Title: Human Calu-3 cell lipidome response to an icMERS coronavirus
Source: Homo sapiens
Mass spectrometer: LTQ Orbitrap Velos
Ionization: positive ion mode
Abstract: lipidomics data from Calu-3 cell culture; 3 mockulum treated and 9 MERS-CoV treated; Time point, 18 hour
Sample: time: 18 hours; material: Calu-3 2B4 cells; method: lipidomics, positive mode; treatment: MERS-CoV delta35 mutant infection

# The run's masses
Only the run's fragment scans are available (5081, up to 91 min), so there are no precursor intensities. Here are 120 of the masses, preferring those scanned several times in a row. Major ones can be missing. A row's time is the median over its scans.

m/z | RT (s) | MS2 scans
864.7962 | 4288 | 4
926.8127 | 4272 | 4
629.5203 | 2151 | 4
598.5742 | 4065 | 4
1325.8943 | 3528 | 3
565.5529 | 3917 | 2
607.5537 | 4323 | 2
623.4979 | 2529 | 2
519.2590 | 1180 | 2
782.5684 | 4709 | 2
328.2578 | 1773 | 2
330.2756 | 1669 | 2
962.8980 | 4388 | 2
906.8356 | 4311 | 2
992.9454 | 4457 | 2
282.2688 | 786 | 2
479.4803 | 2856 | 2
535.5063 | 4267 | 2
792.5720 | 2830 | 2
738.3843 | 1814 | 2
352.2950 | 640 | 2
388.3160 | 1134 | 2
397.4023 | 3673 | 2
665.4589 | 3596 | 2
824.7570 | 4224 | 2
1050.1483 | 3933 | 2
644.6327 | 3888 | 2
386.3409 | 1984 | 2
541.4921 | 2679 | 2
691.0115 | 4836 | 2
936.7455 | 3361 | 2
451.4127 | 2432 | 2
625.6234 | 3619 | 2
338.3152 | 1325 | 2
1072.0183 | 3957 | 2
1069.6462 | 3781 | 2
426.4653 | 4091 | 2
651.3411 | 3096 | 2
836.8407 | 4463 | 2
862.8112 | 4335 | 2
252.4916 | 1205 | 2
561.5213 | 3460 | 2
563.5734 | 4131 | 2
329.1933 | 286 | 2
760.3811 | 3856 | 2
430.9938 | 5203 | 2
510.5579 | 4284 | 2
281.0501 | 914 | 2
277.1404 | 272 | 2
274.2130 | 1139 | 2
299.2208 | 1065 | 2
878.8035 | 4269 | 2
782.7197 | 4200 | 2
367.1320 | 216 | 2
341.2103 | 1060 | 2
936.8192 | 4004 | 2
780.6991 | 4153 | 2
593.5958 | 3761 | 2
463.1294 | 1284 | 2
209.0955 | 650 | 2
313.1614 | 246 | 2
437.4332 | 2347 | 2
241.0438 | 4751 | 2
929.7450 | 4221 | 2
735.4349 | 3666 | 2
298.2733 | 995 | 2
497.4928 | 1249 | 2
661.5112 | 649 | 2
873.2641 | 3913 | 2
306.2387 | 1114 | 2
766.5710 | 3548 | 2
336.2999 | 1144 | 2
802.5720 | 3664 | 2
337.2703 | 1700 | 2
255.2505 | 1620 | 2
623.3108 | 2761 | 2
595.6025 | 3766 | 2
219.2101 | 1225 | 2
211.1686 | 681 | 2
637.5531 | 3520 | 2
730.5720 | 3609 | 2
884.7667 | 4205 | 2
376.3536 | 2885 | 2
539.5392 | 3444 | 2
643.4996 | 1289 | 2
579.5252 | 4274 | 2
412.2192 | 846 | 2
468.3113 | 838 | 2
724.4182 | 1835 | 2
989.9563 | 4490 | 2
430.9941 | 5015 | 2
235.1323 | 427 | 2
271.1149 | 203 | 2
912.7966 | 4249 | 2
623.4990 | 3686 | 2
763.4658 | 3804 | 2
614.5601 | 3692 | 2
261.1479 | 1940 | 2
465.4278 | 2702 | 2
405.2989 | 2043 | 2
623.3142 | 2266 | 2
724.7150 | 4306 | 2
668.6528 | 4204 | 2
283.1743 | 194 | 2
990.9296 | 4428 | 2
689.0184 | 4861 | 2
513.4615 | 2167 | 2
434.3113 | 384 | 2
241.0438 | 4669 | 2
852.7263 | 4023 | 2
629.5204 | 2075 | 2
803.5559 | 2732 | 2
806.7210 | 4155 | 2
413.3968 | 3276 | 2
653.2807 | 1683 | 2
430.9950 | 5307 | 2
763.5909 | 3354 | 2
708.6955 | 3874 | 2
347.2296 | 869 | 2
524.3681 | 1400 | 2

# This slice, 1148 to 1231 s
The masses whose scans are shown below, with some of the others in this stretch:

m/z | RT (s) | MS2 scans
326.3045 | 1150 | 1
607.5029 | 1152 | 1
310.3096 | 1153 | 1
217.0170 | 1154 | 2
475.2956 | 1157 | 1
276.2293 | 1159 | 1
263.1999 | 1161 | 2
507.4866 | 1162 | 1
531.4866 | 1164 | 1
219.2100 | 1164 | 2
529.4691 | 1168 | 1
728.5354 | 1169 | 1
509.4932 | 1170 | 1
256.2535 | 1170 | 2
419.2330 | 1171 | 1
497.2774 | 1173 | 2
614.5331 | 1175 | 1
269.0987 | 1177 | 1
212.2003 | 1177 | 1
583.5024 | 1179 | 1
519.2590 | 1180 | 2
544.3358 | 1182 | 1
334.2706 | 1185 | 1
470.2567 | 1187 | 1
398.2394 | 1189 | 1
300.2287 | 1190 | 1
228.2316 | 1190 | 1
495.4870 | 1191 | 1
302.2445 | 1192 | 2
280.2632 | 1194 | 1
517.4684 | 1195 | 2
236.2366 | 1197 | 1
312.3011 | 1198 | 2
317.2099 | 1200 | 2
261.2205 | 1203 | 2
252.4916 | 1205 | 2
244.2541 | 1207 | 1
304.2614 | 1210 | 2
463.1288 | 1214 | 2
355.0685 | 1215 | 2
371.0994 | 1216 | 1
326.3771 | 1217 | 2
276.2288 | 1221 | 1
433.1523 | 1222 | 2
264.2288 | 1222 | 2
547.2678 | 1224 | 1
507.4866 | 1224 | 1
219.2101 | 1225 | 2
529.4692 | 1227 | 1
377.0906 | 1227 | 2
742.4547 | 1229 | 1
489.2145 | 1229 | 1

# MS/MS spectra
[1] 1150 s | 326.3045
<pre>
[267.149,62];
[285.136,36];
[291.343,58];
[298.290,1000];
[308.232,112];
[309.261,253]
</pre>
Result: Ion formula probably C20H40NO2+. Some main peaks are unassigned, so the spectrum may be mixed.

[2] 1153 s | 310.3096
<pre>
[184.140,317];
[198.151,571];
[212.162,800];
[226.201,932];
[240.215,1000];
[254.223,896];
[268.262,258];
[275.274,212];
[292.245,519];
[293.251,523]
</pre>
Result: Ion formula probably C20H40NO+. Some main peaks are unassigned, so the spectrum may be mixed.

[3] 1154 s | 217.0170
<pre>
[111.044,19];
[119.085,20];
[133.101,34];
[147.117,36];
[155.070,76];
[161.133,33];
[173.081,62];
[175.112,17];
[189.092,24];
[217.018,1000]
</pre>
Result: Fragments with one fitting formula: 111.044 C6H7O2+.

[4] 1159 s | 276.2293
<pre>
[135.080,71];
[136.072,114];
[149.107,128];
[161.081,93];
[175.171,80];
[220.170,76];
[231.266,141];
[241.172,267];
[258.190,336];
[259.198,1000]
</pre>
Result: Ion formula C16H31NNaO+; adduct and structure open. This ion alone may not settle the call. Some main peaks are unassigned, so the spectrum may be mixed.

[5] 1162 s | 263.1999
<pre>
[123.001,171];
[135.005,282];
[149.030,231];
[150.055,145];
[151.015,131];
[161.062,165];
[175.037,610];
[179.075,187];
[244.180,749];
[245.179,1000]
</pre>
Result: Ion formula C17H27O2+; adduct and structure open. This scan alone may not settle the call. Some main peaks are unassigned, so the spectrum may be mixed.

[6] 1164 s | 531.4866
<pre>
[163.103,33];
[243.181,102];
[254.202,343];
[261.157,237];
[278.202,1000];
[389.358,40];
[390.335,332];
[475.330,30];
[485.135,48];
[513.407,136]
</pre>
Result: Ion formula probably C34H63N2O2+. This scan alone may not settle the call.

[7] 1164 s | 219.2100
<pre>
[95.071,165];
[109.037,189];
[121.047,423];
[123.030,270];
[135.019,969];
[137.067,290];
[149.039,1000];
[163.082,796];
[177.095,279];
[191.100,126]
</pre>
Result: Ion formula C16H27+; adduct and structure open. This scan alone may not settle the call. Some main peaks are unassigned, so the spectrum may be mixed.

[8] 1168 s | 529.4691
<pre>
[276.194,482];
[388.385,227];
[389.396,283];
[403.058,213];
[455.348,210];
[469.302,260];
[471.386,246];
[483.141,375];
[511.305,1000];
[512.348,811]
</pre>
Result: Ion formula probably C32H62N2NaO2+. This ion alone may not settle the call. Some main peaks are unassigned, so the spectrum may be mixed.

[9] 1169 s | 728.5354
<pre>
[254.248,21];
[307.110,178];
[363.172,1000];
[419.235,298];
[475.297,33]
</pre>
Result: Formula candidates: C44H75NO5P+ 0.30.

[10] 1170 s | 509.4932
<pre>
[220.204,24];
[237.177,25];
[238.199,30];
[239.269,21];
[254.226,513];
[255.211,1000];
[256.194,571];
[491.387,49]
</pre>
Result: Ion formula probably C32H63N2O2+. What was isolated is the M+2 isotope of that ion.

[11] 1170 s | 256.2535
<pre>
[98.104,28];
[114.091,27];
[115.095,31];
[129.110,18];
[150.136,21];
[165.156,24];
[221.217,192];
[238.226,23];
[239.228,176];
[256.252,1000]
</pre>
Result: Precursor loses NH3 to 239.228, H2O + NH3 to 221.217.

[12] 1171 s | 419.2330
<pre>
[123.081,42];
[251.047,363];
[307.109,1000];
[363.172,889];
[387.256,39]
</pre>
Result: Tentatively CC(C)(C)c1ccc(OP(=O)(O)Oc2ccccc2C(C)(C)C)c(C(C)(C)C)c1 or a related isomer (C24H35O4P, [M+H]+). (p = 0.50).
Ranked candidates for C24H35O4P [M+H]+: CC(C)(C)c1ccc(OP(=O)(O)Oc2ccccc2C(C)(C)C)c(C(C)(C)C)c1: 0.13; CC(C)(C)c1ccc(OP(=O)(O)Oc2ccc(C(C)(C)C)cc2C(C)(C)C)cc1 (in silico): 0.05; not listed: 0.82
Assigned peaks: m/z 123.081 C8H11O+; m/z 251.047 C12H12O4P+ (C12H24 lost); m/z 307.109 C16H20O4P+ (C8H16 lost); m/z 363.172 C20H28O4P+ (C4H8 lost)

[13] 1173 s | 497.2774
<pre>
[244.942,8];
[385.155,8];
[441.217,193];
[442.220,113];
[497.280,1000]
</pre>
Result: Tentatively bis(2,4-ditert-butylphenyl) hydrogen phosphate, CC(C)(C)c1ccc(OP(=O)(O)Oc2ccc(C(C)(C)C)cc2C(C)(C)C)c(C(C)(C)C)c1 (C28H43O4P, [M+Na]+). This ion alone may not settle the call. (p = 0.54).
Assigned peaks: m/z 385.155 C20H27NaO4P+ (C8H16 lost); m/z 441.217 C24H35NaO4P+ (C4H8 lost); m/z 497.280 precursor

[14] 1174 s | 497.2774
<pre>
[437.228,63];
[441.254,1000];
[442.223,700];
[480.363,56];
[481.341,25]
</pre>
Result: Tentatively bis(2,4-ditert-butylphenyl) hydrogen phosphate, CC(C)(C)c1ccc(OP(=O)(O)Oc2ccc(C(C)(C)C)cc2C(C)(C)C)c(C(C)(C)C)c1 (C28H43O4P, [M+Na]+). This ion alone may not settle the call. (p = 0.52).
Assigned peaks: m/z 442.223 C24H36NaO4P+•

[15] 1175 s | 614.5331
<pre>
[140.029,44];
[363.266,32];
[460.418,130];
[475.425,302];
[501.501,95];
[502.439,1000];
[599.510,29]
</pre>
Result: Ion formula probably C36H72NO6+. This scan alone may not settle the call. (p = 0.70).
Assigned peaks: m/z 501.501 C35H65O+; m/z 502.439 C33H58O3+•

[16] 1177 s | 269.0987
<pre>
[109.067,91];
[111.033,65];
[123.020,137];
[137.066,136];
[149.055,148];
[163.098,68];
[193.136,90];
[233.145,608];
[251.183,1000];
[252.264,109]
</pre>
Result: Ion formula probably C17H17OS+. This scan alone may not settle the call. Some main peaks are unassigned, so the spectrum may be mixed.

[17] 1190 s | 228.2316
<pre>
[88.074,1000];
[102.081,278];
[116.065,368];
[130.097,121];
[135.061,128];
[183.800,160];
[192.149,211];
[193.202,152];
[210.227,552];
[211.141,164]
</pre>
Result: Ion formula probably C14H30NO+. Some main peaks are unassigned, so the spectrum may be mixed.

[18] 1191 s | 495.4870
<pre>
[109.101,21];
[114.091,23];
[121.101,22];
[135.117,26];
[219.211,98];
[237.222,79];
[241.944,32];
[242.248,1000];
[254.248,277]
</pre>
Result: Ion formula probably C31H63N2O2+. (p = 0.80).
Ranked candidates for C31H62N2O2 [M+H]+: N-[(pentadecanoylamino)methyl]pentadecanamide, CCCCCCCCCCCCCCC(=O)NCNC(=O)CCCCCCCCCCCCCC: 0.24; not listed: 0.76
Assigned peaks: m/z 219.211 C16H27+; m/z 237.222 C16H29O+; m/z 242.248 C15H32NO+; m/z 254.248 C16H32NO+

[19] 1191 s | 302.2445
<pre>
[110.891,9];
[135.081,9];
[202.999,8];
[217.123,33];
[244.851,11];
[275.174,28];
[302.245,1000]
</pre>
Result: Ion formula C18H33NNaO+; adduct and structure open. This ion alone may not settle the call.

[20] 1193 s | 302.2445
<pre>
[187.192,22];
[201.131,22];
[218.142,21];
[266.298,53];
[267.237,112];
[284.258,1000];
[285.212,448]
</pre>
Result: Ion formula C18H33NNaO+; adduct and structure open. This ion alone may not settle the call. Some main peaks are unassigned, so the spectrum may be mixed.

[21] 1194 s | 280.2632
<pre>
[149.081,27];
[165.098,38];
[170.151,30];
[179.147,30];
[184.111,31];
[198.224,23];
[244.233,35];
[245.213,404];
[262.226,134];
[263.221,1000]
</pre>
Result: Ion formula C18H34NO+; adduct and structure open. This scan alone may not settle the call. Some main peaks are unassigned, so the spectrum may be mixed.

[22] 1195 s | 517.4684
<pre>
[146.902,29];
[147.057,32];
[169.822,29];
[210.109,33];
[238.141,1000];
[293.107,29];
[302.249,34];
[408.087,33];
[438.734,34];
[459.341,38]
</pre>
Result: Ion formula probably C31H62N2NaO2+. This ion alone may not settle the call. Some main peaks are unassigned, so the spectrum may be mixed.

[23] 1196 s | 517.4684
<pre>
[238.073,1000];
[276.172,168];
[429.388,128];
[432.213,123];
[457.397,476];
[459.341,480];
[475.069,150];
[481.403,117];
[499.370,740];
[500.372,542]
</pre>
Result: Ion formula probably C31H62N2NaO2+. This ion alone may not settle the call.

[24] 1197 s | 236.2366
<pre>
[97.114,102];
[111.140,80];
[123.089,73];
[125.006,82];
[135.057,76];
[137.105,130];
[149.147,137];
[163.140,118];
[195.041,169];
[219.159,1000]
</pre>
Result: Ion formula probably C16H30N+. This scan alone may not settle the call. Some main peaks are unassigned, so the spectrum may be mixed.

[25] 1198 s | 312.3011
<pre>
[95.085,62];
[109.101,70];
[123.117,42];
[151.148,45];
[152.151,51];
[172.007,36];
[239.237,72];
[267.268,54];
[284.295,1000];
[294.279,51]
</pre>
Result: Fragments with one fitting formula: 109.101 C8H13+, 95.085 C7H11+.

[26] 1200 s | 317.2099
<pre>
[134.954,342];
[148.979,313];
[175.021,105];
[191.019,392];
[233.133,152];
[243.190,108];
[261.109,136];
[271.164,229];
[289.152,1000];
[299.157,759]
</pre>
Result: Ion formula C20H29O3+; adduct and structure open. This scan alone may not settle the call. Some main peaks are unassigned, so the spectrum may be mixed.

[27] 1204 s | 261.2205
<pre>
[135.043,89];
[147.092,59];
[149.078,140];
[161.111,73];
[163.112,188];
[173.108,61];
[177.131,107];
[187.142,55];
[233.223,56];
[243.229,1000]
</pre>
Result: Ion formula C18H29O+; adduct and structure open. This scan alone may not settle the call. Some main peaks are unassigned, so the spectrum may be mixed.

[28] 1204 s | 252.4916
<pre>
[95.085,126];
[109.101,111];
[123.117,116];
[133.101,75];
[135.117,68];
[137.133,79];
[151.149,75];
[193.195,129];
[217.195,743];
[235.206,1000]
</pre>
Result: No annotation.

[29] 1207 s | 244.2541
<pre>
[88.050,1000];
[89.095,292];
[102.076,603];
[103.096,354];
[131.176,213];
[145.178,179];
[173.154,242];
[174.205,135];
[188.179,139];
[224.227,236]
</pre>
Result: Unassigned.

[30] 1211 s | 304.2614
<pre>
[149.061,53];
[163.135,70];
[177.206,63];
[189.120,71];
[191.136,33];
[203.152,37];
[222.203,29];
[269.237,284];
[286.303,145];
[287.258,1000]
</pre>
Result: Ion formula C20H34NO+; adduct and structure open. This scan alone may not settle the call.

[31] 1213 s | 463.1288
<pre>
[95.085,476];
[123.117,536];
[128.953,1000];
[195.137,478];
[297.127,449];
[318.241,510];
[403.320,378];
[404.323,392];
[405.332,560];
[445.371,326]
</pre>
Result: Fragments with one fitting formula: 123.117 C9H15+, 95.085 C7H11+.

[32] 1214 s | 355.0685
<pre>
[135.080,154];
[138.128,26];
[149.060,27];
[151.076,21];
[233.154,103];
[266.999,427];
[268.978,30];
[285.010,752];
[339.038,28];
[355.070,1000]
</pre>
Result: Likely siloxane background ion. (p = 0.95)

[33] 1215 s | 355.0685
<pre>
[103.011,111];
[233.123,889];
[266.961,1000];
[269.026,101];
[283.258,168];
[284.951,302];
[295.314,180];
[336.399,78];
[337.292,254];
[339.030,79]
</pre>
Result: Likely siloxane background ion. This scan alone may not settle the call. (p = 0.93)

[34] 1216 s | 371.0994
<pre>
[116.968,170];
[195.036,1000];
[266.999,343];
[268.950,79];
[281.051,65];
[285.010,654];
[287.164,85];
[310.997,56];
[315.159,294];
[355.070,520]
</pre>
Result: Likely siloxane background ion. (p = 0.95)

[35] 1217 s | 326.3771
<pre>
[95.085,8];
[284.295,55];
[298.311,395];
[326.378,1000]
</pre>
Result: Ion formula probably C22H48N+. This scan alone may not settle the call.

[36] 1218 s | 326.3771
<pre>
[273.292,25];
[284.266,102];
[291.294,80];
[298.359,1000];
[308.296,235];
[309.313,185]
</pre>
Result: Ion formula probably C22H48N+.

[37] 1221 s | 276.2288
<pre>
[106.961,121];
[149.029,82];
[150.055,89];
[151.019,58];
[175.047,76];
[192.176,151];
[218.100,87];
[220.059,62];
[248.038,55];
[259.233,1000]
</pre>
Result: Ion formula C16H31NNaO+; adduct and structure open. This ion alone may not settle the call. Some main peaks are unassigned, so the spectrum may be mixed.

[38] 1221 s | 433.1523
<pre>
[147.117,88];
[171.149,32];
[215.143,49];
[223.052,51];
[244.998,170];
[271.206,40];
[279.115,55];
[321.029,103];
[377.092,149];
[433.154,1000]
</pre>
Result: Precursor loses C4H8 to 377.092. Fragments with one fitting formula: 171.149 C9H19N2O+, 147.117 C11H15+.

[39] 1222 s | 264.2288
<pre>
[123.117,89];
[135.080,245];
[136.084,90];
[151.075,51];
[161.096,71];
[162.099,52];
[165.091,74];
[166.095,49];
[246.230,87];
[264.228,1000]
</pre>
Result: Unknown.

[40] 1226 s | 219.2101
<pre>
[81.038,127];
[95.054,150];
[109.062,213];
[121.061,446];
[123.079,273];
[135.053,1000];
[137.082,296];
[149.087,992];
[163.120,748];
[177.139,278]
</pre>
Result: Ion formula C16H27+; adduct and structure open. This scan alone may not settle the call. Some main peaks are unassigned, so the spectrum may be mixed.

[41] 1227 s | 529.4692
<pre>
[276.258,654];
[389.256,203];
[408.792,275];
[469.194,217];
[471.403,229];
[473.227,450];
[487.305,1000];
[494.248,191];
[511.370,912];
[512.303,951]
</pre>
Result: Ion formula probably C32H62N2NaO2+. This ion alone may not settle the call. Some main peaks are unassigned, so the spectrum may be mixed.

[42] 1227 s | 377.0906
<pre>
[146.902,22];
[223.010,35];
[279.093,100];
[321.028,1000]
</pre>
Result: Precursor loses C4H8 to 321.028. Formula candidates: C16H17N4O5S+ 0.16.

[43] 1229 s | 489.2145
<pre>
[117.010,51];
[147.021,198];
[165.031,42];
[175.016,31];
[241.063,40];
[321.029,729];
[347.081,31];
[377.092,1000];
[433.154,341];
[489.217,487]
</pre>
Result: Precursor loses C4H8 to 433.154. Formula candidates: C23H39O7P2+ 0.33; C28H35NaO4P+ 0.10.

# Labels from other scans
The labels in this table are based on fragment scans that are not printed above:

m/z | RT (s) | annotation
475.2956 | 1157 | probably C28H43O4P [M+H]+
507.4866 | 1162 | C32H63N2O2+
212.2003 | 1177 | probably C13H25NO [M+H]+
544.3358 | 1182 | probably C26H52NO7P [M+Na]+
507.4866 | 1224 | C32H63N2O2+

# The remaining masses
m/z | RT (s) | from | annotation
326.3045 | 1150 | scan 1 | tentatively C20H40NO2+ (the spectrum may be mixed)
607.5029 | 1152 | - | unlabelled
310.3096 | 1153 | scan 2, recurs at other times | tentatively C20H40NO+ (the spectrum may be mixed) (perhaps background, or a peak's tail)
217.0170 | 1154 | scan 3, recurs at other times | unlabelled (perhaps background, or a peak's tail)
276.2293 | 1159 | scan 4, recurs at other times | probably C16H31NNaO+ (the spectrum may be mixed) (perhaps background, or a peak's tail)
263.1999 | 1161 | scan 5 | probably C17H27O2+ (the spectrum may be mixed)
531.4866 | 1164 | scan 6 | tentatively C34H63N2O2+
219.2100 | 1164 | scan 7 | probably C16H27+ (the spectrum may be mixed)
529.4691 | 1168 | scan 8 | tentatively C32H62N2NaO2+ (the spectrum may be mixed)
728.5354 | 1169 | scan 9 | unlabelled
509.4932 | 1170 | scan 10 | perhaps an isotope peak of C32H63N2O2+
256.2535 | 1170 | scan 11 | unlabelled
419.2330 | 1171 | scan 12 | tentatively CC(C)(C)c1ccc(OP(=O)(O)Oc2ccccc2C(C)(C)C)c(C(C)(C)C)c1 or an isomer, C24H35O4P [M+H]+, usually a lab contaminant
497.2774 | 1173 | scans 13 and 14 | tentatively bis(2,4-ditert-butylphenyl) hydrogen phosphate, C28H43O4P [M+Na]+, usually a lab contaminant
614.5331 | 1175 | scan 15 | tentatively C36H72NO6+
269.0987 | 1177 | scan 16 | tentatively C17H17OS+ (the spectrum may be mixed)
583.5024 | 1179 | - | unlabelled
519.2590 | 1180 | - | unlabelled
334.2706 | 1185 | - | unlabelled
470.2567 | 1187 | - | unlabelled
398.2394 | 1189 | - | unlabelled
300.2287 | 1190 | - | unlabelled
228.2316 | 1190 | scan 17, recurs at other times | tentatively C14H30NO+ (the spectrum may be mixed) (perhaps background, or a peak's tail)
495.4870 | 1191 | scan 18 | tentatively C31H63N2O2+
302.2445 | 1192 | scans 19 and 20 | probably C18H33NNaO+
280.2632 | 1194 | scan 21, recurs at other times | probably C18H34NO+ (the spectrum may be mixed) (perhaps background, or a peak's tail)
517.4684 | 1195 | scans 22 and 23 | tentatively C31H62N2NaO2+ (the spectrum may be mixed)
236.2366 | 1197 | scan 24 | tentatively C16H30N+ (the spectrum may be mixed)
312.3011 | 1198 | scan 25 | unlabelled
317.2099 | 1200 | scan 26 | probably C20H29O3+ (the spectrum may be mixed)
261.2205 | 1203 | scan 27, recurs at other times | probably C18H29O+ (the spectrum may be mixed) (perhaps background, or a peak's tail)
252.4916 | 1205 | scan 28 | unlabelled
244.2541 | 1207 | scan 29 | unlabelled
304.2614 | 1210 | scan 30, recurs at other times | probably C20H34NO+ (perhaps background, or a peak's tail)
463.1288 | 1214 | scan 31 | unlabelled
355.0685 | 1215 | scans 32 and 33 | probably a siloxane background ion
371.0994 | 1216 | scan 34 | probably a siloxane background ion
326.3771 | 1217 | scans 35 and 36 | tentatively C22H48N+
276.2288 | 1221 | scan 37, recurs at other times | probably C16H31NNaO+ (the spectrum may be mixed) (perhaps background, or a peak's tail)
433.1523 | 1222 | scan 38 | unlabelled
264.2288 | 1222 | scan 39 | unlabelled
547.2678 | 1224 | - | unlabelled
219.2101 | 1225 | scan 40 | probably C16H27+ (the spectrum may be mixed)
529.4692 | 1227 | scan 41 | tentatively C32H62N2NaO2+ (the spectrum may be mixed)
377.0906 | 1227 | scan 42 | unlabelled
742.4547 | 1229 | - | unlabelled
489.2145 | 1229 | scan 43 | unlabelled